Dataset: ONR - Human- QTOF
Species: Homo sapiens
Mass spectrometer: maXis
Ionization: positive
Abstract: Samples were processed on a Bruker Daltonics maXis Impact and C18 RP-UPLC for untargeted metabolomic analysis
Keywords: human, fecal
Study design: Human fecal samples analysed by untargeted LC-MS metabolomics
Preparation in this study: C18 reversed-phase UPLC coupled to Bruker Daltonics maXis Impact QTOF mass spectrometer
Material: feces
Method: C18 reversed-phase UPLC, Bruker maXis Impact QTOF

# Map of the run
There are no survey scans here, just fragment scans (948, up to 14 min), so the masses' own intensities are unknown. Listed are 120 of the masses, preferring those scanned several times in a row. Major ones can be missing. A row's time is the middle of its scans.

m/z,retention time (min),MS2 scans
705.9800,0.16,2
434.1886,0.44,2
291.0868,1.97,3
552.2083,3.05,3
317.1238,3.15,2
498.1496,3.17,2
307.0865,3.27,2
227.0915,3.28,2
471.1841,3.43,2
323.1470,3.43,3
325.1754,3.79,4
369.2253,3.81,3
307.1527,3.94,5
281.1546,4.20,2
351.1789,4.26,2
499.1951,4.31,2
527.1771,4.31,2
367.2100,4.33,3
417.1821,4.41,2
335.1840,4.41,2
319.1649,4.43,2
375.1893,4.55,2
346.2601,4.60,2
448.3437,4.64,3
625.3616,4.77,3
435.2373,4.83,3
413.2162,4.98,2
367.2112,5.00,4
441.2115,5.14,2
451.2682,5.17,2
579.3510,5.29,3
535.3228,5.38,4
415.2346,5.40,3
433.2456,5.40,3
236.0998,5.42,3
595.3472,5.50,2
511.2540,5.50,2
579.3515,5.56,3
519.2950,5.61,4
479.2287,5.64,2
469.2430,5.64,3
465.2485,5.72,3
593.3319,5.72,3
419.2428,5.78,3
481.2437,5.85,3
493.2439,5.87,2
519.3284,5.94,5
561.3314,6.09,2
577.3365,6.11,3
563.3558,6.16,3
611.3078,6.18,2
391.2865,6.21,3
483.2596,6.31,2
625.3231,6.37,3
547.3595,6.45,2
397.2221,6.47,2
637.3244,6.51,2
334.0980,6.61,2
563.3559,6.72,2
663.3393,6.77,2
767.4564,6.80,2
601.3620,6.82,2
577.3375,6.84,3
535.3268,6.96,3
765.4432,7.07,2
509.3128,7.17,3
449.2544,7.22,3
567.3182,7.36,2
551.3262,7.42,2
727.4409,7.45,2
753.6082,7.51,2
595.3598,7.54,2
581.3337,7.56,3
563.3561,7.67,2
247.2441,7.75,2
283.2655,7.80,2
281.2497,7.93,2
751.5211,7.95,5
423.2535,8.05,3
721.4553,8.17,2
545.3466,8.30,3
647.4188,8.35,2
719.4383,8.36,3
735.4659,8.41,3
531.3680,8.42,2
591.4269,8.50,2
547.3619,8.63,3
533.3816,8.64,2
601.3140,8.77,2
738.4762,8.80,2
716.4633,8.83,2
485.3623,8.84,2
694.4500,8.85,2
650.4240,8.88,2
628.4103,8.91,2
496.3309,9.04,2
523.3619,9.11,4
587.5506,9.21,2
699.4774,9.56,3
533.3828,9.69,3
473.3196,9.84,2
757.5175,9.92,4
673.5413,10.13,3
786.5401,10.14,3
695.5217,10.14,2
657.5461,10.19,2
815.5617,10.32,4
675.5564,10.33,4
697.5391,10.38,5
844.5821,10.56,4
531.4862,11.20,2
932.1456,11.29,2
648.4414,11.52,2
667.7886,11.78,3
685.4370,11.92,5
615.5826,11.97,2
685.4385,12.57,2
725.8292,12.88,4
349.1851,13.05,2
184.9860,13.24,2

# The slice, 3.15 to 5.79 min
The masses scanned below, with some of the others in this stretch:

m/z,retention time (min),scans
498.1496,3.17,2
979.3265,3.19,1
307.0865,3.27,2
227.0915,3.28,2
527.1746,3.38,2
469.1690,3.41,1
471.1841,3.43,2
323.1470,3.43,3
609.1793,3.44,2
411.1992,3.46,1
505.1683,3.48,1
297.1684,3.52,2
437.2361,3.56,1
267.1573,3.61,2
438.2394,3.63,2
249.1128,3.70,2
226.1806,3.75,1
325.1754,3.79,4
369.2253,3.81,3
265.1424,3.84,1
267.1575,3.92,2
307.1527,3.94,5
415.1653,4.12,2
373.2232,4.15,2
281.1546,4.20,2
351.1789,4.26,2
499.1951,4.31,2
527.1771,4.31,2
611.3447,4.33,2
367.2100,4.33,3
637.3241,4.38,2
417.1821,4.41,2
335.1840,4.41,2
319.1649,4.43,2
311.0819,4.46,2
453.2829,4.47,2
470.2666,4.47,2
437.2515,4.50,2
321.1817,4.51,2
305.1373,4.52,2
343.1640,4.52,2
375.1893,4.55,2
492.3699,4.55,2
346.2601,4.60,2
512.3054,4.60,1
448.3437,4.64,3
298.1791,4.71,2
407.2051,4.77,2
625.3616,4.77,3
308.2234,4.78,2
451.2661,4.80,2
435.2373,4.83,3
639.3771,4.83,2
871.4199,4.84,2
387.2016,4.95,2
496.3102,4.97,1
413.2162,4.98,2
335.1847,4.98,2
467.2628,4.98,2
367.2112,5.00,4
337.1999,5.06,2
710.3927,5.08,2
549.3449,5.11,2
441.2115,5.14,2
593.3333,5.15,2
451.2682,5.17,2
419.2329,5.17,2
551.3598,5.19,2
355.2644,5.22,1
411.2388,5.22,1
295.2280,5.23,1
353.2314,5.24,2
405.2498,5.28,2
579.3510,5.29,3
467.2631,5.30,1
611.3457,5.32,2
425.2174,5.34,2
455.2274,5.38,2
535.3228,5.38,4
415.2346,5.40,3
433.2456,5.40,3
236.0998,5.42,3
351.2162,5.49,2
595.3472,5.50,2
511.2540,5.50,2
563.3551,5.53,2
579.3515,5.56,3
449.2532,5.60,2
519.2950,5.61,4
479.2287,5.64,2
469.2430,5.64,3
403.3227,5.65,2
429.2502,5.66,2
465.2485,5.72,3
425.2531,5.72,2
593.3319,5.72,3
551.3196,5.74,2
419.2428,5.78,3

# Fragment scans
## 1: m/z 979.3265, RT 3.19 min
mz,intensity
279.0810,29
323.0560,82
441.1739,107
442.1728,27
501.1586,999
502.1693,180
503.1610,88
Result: Ion formula C40H60NaO26+; adduct and structure open. A better scan would help confirm this. Estimated probability 0.91.

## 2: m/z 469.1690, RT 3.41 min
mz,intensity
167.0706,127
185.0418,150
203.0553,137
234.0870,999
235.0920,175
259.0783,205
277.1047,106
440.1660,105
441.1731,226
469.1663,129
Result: Ion C20H30NaO11+, likely [M+Na]+ of C20H30O11; structure open. Estimated probability 0.90.
Fragment ions:
  259.0783 C9H16NaO7+
  277.1047 C13H18NaO5+ (C7H12O6 lost)
  441.1731 C19H30NaO10+ (CO lost)
  469.1663 precursor
Candidates for C20H30O11 [M+Na]+, with the chance of each:
  COc1cc(C=CCO)cc(OC)c1OC(CO)COC1OC(CO)C(O)C(O)C1O (0.41)
  none of these (0.59)

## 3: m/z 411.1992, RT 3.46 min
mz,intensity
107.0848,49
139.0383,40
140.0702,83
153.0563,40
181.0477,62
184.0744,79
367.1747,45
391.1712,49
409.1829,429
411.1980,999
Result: Ranked ion formulas (unconfirmed): C16H31N2O10+ 0.20.

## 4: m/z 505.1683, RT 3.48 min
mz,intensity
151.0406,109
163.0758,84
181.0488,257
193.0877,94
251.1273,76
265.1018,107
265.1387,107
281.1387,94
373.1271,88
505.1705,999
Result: Losses from the precursor: C5H8O4 to 373.1271. Ranked ion formulas (unconfirmed): C20H29N2O13+ 0.23.

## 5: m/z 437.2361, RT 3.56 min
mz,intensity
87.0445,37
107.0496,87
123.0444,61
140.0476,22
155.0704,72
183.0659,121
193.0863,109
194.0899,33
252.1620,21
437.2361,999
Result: Likely Nonaethylene glycol, OCCOCCOCCOCCOCCOCCOCCOCCOCCO (C18H38O10, [M+Na]+). Another ion of the same compound would help confirm this. Estimated probability 0.74.
Fragment ions:
  87.0445 C4H7O2+
  107.0496 C7H7O+
  123.0444 C7H7O2+
  437.2361 precursor

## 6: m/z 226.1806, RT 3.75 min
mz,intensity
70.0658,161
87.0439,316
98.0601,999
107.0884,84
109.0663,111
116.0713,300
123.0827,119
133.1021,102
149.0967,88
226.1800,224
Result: Ion C13H24NO2+, likely [M+H]+ of C13H23NO2; structure open. Estimated probability 0.87.
Fragment ions:
  70.0658 C4H8N+ (C9H16O2 lost)
  87.0439 C4H7O2+ (C9H17N lost)
  98.0601 C5H8NO+ (C8H16O lost)
  109.0663 C7H9O+ (C6H15NO lost)
  116.0713 C5H10NO2+ (C8H14 lost)
  123.0827 C8H11O+ (C5H13NO lost)
  133.1021 C10H13+
  149.0967 C10H13O+
  226.1800 precursor

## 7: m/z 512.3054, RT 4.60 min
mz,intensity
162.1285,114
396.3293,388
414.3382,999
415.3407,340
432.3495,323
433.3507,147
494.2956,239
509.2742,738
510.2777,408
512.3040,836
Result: Ion formula probably C27H46NO6S+. Estimated probability 0.82.
Fragment ions:
  162.1285 C11H16N+
  396.3293 C24H46NOS+ (C3O5 lost)
  414.3382 C27H44NO2+ (H2O4S lost)
  432.3495 C27H46NO3+ (SO3 lost)
  494.2956 C27H44NO5S+ (H2O lost)
  512.3040 precursor

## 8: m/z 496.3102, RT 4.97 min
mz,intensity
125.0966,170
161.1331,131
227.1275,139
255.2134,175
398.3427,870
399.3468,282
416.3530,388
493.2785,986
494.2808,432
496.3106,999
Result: Ion formula probably C27H46NO5S+. Estimated probability 0.52.
Fragment ions:
  125.0966 C8H13O+
  161.1331 C12H17+
  227.1275 C12H19O4+
  398.3427 C27H44NO+ (H2O4S lost)
  416.3530 C27H46NO2+ (SO3 lost)
  496.3106 precursor

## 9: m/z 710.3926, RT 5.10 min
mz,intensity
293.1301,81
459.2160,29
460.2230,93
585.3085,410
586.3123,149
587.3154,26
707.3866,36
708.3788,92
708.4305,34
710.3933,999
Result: Ranked ion formulas (unconfirmed): C40H56NO10+ 0.09.

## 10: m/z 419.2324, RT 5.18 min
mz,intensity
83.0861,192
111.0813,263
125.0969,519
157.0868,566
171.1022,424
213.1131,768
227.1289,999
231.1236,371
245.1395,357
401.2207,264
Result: Losses from the precursor: H2O to 401.2207. Ranked ion formulas (unconfirmed): C20H35O9+ 0.63; C21H31N4O5+ 0.11. Top candidate: [M+H]+ of C20H34O9. Under C20H35O9+: fragment formulas: 401.2207 C20H33O8+, 245.1395 C12H21O5+, 231.1236 C11H19O5+, 227.1289 C12H19O4+, 213.1131 C11H17O4+, 171.1022 C9H15O3+, 157.0868 C8H13O3+, 125.0969 C8H13O+, 111.0813 C7H11O+, 83.0861 C6H11+.

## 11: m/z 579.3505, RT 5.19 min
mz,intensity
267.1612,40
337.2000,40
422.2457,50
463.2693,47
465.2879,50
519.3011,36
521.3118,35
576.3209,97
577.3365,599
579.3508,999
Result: Ion formula probably C30H52NaO9+.

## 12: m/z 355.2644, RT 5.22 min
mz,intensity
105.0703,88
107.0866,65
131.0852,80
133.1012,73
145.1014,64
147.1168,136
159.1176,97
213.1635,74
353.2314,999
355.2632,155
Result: Ion formula probably C24H35O2+. Much of the strong signal is not assigned to this ion.

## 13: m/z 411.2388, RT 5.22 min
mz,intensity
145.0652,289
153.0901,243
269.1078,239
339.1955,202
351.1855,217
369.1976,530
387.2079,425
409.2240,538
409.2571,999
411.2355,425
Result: Unassigned.

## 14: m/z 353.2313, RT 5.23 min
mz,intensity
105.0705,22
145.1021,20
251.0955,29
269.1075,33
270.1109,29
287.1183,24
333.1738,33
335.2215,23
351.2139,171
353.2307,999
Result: Ion formula C18H34NaO5+; adduct and structure open.

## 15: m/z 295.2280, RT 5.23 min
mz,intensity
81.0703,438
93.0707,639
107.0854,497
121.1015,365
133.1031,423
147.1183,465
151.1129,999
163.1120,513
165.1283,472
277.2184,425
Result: Ion C18H31O3+, likely [M+H]+ of C18H30O3; structure open. Estimated probability 0.78.
Fragment ions:
  81.0703 C6H9+
  93.0707 C7H9+
  107.0854 C8H11+ (C10H20O3 lost)
  121.1015 C9H13+ (C9H18O3 lost)
  133.1031 C10H13+ (C8H18O3 lost)
  147.1183 C11H15+ (C7H16O3 lost)
  151.1129 C10H15O+ (C8H16O2 lost)
  163.1120 C11H15O+ (C7H16O2 lost)
  165.1283 C11H17O+ (C7H14O2 lost)
  277.2184 C18H29O2+ (H2O lost)

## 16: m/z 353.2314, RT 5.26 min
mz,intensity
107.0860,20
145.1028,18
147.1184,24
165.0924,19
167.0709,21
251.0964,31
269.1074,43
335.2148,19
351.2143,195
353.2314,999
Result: Ion formula C18H34NaO5+; adduct and structure open. A better scan would help confirm this.

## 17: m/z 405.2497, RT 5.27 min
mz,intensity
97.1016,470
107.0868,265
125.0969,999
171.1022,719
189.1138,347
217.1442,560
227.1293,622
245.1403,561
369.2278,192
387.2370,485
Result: Ion formula probably C20H37O8+.
Fragment ions:
  97.1016 C7H13+
  107.0868 C8H11+
  125.0969 C8H13O+
  171.1022 C9H15O3+
  189.1138 C9H17O4+
  217.1442 C11H21O4+ (C9H16O4 lost)
  227.1293 C12H19O4+ (C8H18O4 lost)
  245.1403 C12H21O5+ (C8H16O3 lost)
  369.2278 C20H33O6+ (2 H2O lost)
  387.2370 C20H35O7+ (H2O lost)

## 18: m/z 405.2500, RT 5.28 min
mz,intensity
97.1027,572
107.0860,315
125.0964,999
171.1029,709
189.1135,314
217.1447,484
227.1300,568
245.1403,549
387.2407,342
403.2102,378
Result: Ion formula probably C20H37O8+.
Fragment ions:
  97.1027 C7H13+
  107.0860 C8H11+
  125.0964 C8H13O+
  171.1029 C9H15O3+
  189.1135 C9H17O4+
  217.1447 C11H21O4+ (C9H16O4 lost)
  227.1300 C12H19O4+ (C8H18O4 lost)
  245.1403 C12H21O5+ (C8H16O3 lost)
  387.2407 C20H35O7+ (H2O lost)

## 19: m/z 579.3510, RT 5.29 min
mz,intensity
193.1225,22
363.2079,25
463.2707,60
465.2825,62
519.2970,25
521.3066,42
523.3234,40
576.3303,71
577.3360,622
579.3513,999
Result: Ranked ion formulas (unconfirmed): C39H47O4+ 0.70. Top candidate: [M+H]+ of C39H46O4. Under C39H47O4+: peaks explained: 523.3234 C36H43O3+, 521.3066 C36H41O3+, 519.2970 C36H39O3+, 465.2825 C33H37O2+, 463.2707 C33H35O2+.

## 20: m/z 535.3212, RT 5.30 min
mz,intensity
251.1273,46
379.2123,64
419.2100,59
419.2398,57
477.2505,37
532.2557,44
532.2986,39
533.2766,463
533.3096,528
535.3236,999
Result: Ion formula probably C30H44N2NaO5+. Another ion of the same compound would help confirm this.

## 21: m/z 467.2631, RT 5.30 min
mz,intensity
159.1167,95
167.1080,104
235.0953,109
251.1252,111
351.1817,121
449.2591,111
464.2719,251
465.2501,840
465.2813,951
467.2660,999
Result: Ion formula probably C23H40NaO8+. A better scan would help confirm this.

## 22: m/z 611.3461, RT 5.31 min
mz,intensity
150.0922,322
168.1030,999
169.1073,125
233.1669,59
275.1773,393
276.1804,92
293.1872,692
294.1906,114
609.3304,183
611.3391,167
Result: Ion C33H47N4O7+, likely [M+H]+ of C33H46N4O7; structure open. Estimated probability 0.82.
Fragment ions:
  150.0922 C9H12NO+
  168.1030 C9H14NO2+
  233.1669 C14H21N2O+
  275.1773 C16H23N2O2+
  293.1872 C16H25N2O3+

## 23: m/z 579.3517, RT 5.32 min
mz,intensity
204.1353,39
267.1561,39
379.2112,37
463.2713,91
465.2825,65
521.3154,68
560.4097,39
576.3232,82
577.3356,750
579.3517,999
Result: Ranked ion formulas (unconfirmed): C27H51N2O11+ 0.18.

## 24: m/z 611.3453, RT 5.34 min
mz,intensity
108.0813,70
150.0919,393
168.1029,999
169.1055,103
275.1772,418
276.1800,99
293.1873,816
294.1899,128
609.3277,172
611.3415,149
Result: Ion C33H47N4O7+, likely [M+H]+ of C33H46N4O7; structure open. Estimated probability 0.83.
Fragment ions:
  108.0813 C7H10N+
  150.0919 C9H12NO+
  168.1029 C9H14NO2+
  275.1772 C16H23N2O2+
  293.1873 C16H25N2O3+
  611.3415 precursor

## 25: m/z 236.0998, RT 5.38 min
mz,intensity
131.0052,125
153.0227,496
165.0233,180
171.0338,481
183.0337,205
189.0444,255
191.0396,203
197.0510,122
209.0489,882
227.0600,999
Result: Reads as calcium adduct ion (CaC8H22NO2S+). Estimated probability 0.66.

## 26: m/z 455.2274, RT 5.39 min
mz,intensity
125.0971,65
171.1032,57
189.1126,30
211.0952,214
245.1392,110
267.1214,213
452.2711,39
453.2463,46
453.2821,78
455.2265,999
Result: Ion formula probably C21H36NaO9+.
Fragment ions:
  125.0971 C8H13O+
  171.1032 C9H15O3+
  189.1126 C9H17O4+
  211.0952 C9H16NaO4+
  455.2265 precursor

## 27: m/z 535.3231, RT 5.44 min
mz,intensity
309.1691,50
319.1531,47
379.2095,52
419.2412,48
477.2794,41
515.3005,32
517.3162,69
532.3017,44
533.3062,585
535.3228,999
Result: Losses from the precursor: H2O to 517.3162. Ranked ion formulas (unconfirmed): C30H48O6P+ 0.54; C25H47N2O10+ 0.18. Under C30H48O6P+: peaks explained: 517.3162 C30H46O5P+, 477.2794 C27H42O5P+.

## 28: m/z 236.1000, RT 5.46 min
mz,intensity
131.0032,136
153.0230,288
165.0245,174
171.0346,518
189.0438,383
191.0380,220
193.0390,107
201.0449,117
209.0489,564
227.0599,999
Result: Reads as calcium adduct ion (CaC8H22NO2S+). Estimated probability 0.66.

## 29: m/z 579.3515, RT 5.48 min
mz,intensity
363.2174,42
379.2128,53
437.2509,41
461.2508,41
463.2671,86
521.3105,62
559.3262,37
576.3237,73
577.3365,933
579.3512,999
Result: Ranked ion formulas (unconfirmed): C27H51N2O11+ 0.18.

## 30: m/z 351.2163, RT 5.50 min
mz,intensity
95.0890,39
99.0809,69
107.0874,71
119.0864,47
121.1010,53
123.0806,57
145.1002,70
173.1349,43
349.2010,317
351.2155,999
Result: Ion formula probably C20H31O5+. A better scan would help confirm this. Estimated probability 0.75.
Fragment ions:
  99.0809 C6H11O+
  107.0874 C8H11+
  119.0864 C9H11+
  121.1010 C9H13+
  123.0806 C8H11O+
  145.1002 C11H13+
  173.1349 C13H17+ (C7H14O5 lost)
  351.2155 precursor

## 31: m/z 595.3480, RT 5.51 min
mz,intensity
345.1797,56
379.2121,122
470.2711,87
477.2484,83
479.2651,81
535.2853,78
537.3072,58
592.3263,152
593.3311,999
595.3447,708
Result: Ion formula probably C30H52NaO10+.

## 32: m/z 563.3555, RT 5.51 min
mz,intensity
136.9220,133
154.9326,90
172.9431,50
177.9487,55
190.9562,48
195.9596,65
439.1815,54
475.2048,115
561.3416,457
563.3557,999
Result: Ion formula probably C30H52NaO8+. A better scan would help confirm this.

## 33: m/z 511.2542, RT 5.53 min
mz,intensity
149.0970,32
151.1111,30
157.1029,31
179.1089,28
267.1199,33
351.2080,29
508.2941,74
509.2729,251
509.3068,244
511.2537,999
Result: Ion formula probably C24H40NaO10+. A better scan would help confirm this.

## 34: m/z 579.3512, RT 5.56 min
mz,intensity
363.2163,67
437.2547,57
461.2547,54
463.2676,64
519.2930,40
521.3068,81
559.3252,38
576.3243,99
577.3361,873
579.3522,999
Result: Ranked ion formulas (unconfirmed): C39H47O4+ 0.28.

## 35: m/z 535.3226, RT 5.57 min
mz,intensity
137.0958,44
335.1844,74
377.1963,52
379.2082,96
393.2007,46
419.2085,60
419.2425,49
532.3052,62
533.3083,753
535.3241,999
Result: Ranked ion formulas (unconfirmed): C25H47N2O10+ 0.13.

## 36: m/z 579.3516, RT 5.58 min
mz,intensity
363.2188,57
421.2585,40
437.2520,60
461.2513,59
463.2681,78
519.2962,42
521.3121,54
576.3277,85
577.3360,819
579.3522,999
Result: Ranked ion formulas (unconfirmed): C32H51O9+ 0.48; C30H52NaO9+ 0.42.

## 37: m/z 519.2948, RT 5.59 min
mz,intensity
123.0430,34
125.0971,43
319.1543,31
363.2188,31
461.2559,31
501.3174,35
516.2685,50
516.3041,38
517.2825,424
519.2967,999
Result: Ion formula probably C27H44NaO8+. A better scan would help confirm this.

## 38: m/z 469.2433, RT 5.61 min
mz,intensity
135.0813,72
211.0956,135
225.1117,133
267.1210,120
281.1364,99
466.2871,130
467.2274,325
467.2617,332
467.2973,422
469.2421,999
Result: Ion formula C22H38NaO9+; adduct and structure open.

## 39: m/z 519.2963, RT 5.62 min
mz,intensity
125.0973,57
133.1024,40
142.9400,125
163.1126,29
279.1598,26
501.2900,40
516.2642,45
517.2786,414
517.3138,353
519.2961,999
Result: Ion formula probably C27H44NaO8+. A better scan would help confirm this.

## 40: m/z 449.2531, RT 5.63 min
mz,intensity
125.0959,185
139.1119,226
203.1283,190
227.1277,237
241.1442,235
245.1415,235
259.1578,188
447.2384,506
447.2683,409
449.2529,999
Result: No annotation.

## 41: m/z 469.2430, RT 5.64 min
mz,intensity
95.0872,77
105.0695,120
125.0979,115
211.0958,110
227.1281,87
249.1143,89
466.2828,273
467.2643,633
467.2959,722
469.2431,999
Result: Ion formula probably C22H38NaO9+.

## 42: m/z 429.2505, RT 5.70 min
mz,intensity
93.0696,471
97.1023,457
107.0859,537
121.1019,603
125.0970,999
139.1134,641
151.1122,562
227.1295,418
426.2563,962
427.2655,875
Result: Ion C22H37O8+, likely [M+H]+ of C22H36O8; structure open. Estimated probability 0.80.
Fragment ions:
  93.0696 C7H9+
  97.1023 C7H13+
  107.0859 C8H11+
  121.1019 C9H13+
  125.0970 C8H13O+
  139.1134 C9H15O+
  151.1122 C10H15O+
  227.1295 C12H19O4+

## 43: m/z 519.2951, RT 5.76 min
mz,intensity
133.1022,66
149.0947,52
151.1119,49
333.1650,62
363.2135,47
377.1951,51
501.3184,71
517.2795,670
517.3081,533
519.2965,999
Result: Ion formula probably C27H44NaO8+. A better scan would help confirm this.

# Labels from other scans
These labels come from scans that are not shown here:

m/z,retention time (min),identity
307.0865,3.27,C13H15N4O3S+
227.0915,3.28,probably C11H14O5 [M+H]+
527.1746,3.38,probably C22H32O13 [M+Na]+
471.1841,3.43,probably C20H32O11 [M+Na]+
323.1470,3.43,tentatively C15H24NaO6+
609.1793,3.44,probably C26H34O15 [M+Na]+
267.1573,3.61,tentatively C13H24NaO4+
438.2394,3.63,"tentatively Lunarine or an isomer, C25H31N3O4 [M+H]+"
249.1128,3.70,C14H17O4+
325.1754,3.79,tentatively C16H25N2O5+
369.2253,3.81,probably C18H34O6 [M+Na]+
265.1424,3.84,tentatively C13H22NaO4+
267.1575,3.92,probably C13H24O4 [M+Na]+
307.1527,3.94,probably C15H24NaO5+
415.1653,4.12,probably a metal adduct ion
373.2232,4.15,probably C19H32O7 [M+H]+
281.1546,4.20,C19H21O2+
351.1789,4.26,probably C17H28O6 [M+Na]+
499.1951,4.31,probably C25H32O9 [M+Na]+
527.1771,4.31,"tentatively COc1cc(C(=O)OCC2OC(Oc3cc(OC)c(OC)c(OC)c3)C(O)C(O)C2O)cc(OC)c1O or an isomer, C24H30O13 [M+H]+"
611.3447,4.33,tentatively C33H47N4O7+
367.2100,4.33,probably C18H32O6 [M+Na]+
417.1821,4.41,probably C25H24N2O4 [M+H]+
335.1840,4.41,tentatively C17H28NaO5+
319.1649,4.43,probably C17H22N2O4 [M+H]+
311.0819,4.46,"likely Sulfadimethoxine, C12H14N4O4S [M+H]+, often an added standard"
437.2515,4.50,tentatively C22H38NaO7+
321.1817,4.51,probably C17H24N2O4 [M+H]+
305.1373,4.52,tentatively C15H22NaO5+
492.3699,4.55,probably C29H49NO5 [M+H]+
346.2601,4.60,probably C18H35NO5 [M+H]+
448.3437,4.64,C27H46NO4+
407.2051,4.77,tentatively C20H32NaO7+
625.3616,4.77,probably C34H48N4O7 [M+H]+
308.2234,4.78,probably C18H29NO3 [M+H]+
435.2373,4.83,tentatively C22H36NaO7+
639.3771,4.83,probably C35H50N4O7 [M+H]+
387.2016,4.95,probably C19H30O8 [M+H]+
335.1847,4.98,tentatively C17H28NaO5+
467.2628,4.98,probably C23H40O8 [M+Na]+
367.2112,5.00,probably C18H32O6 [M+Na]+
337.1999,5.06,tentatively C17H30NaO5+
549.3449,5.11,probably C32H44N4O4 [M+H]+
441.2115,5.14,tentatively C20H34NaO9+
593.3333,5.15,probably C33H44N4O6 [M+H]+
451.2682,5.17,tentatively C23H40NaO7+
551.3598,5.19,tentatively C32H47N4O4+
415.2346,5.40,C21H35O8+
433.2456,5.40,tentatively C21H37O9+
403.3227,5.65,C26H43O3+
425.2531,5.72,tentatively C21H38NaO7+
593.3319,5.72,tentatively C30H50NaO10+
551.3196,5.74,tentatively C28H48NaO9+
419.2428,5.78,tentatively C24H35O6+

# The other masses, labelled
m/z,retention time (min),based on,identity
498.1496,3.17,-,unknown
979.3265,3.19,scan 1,probably C40H60NaO26+
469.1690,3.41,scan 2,probably C20H30O11 [M+Na]+
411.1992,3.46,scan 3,unknown
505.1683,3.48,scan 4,unknown
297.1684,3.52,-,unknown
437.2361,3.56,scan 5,"likely Nonaethylene glycol, C18H38O10 [M+Na]+, usually a lab contaminant"
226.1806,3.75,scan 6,probably C13H23NO2 [M+H]+
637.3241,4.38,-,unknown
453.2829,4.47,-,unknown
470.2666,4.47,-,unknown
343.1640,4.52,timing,probably [M+Na]+ of the molecule that gives 321.1817 (C17H24N2O4)
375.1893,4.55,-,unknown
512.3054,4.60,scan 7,tentatively C27H46NO6S+
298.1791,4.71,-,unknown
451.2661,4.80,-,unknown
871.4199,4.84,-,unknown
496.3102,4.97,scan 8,tentatively C27H46NO5S+
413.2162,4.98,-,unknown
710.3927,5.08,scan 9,unknown
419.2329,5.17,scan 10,unknown
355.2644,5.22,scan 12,tentatively C24H35O2+ (the spectrum may be mixed)
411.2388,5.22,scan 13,unknown
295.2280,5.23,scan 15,probably C18H30O3 [M+H]+
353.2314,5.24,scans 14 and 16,probably C18H34NaO5+
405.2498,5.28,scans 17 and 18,tentatively C20H37O8+
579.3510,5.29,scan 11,tentatively C30H52NaO9+
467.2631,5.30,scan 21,tentatively C23H40NaO8+
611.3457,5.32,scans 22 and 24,probably C33H46N4O7 [M+H]+
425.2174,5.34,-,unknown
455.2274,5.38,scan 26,tentatively C21H36NaO9+
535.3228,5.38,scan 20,tentatively C30H44N2NaO5+
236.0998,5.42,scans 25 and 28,probably a calcium adduct ion
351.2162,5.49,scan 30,tentatively C20H31O5+
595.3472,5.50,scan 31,tentatively C30H52NaO10+
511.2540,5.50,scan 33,tentatively C24H40NaO10+
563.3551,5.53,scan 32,tentatively C30H52NaO8+
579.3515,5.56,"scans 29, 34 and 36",unknown
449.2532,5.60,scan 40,unknown
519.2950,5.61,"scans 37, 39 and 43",tentatively C27H44NaO8+
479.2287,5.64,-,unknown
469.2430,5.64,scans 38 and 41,probably C22H38NaO9+
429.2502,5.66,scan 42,probably C22H36O8 [M+H]+
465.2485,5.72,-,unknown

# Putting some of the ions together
- At 4.51 min, 2 masses probably come from one molecule, C17H24N2O4: 321.1817 [M+H]+ and 343.1640 [M+Na]+.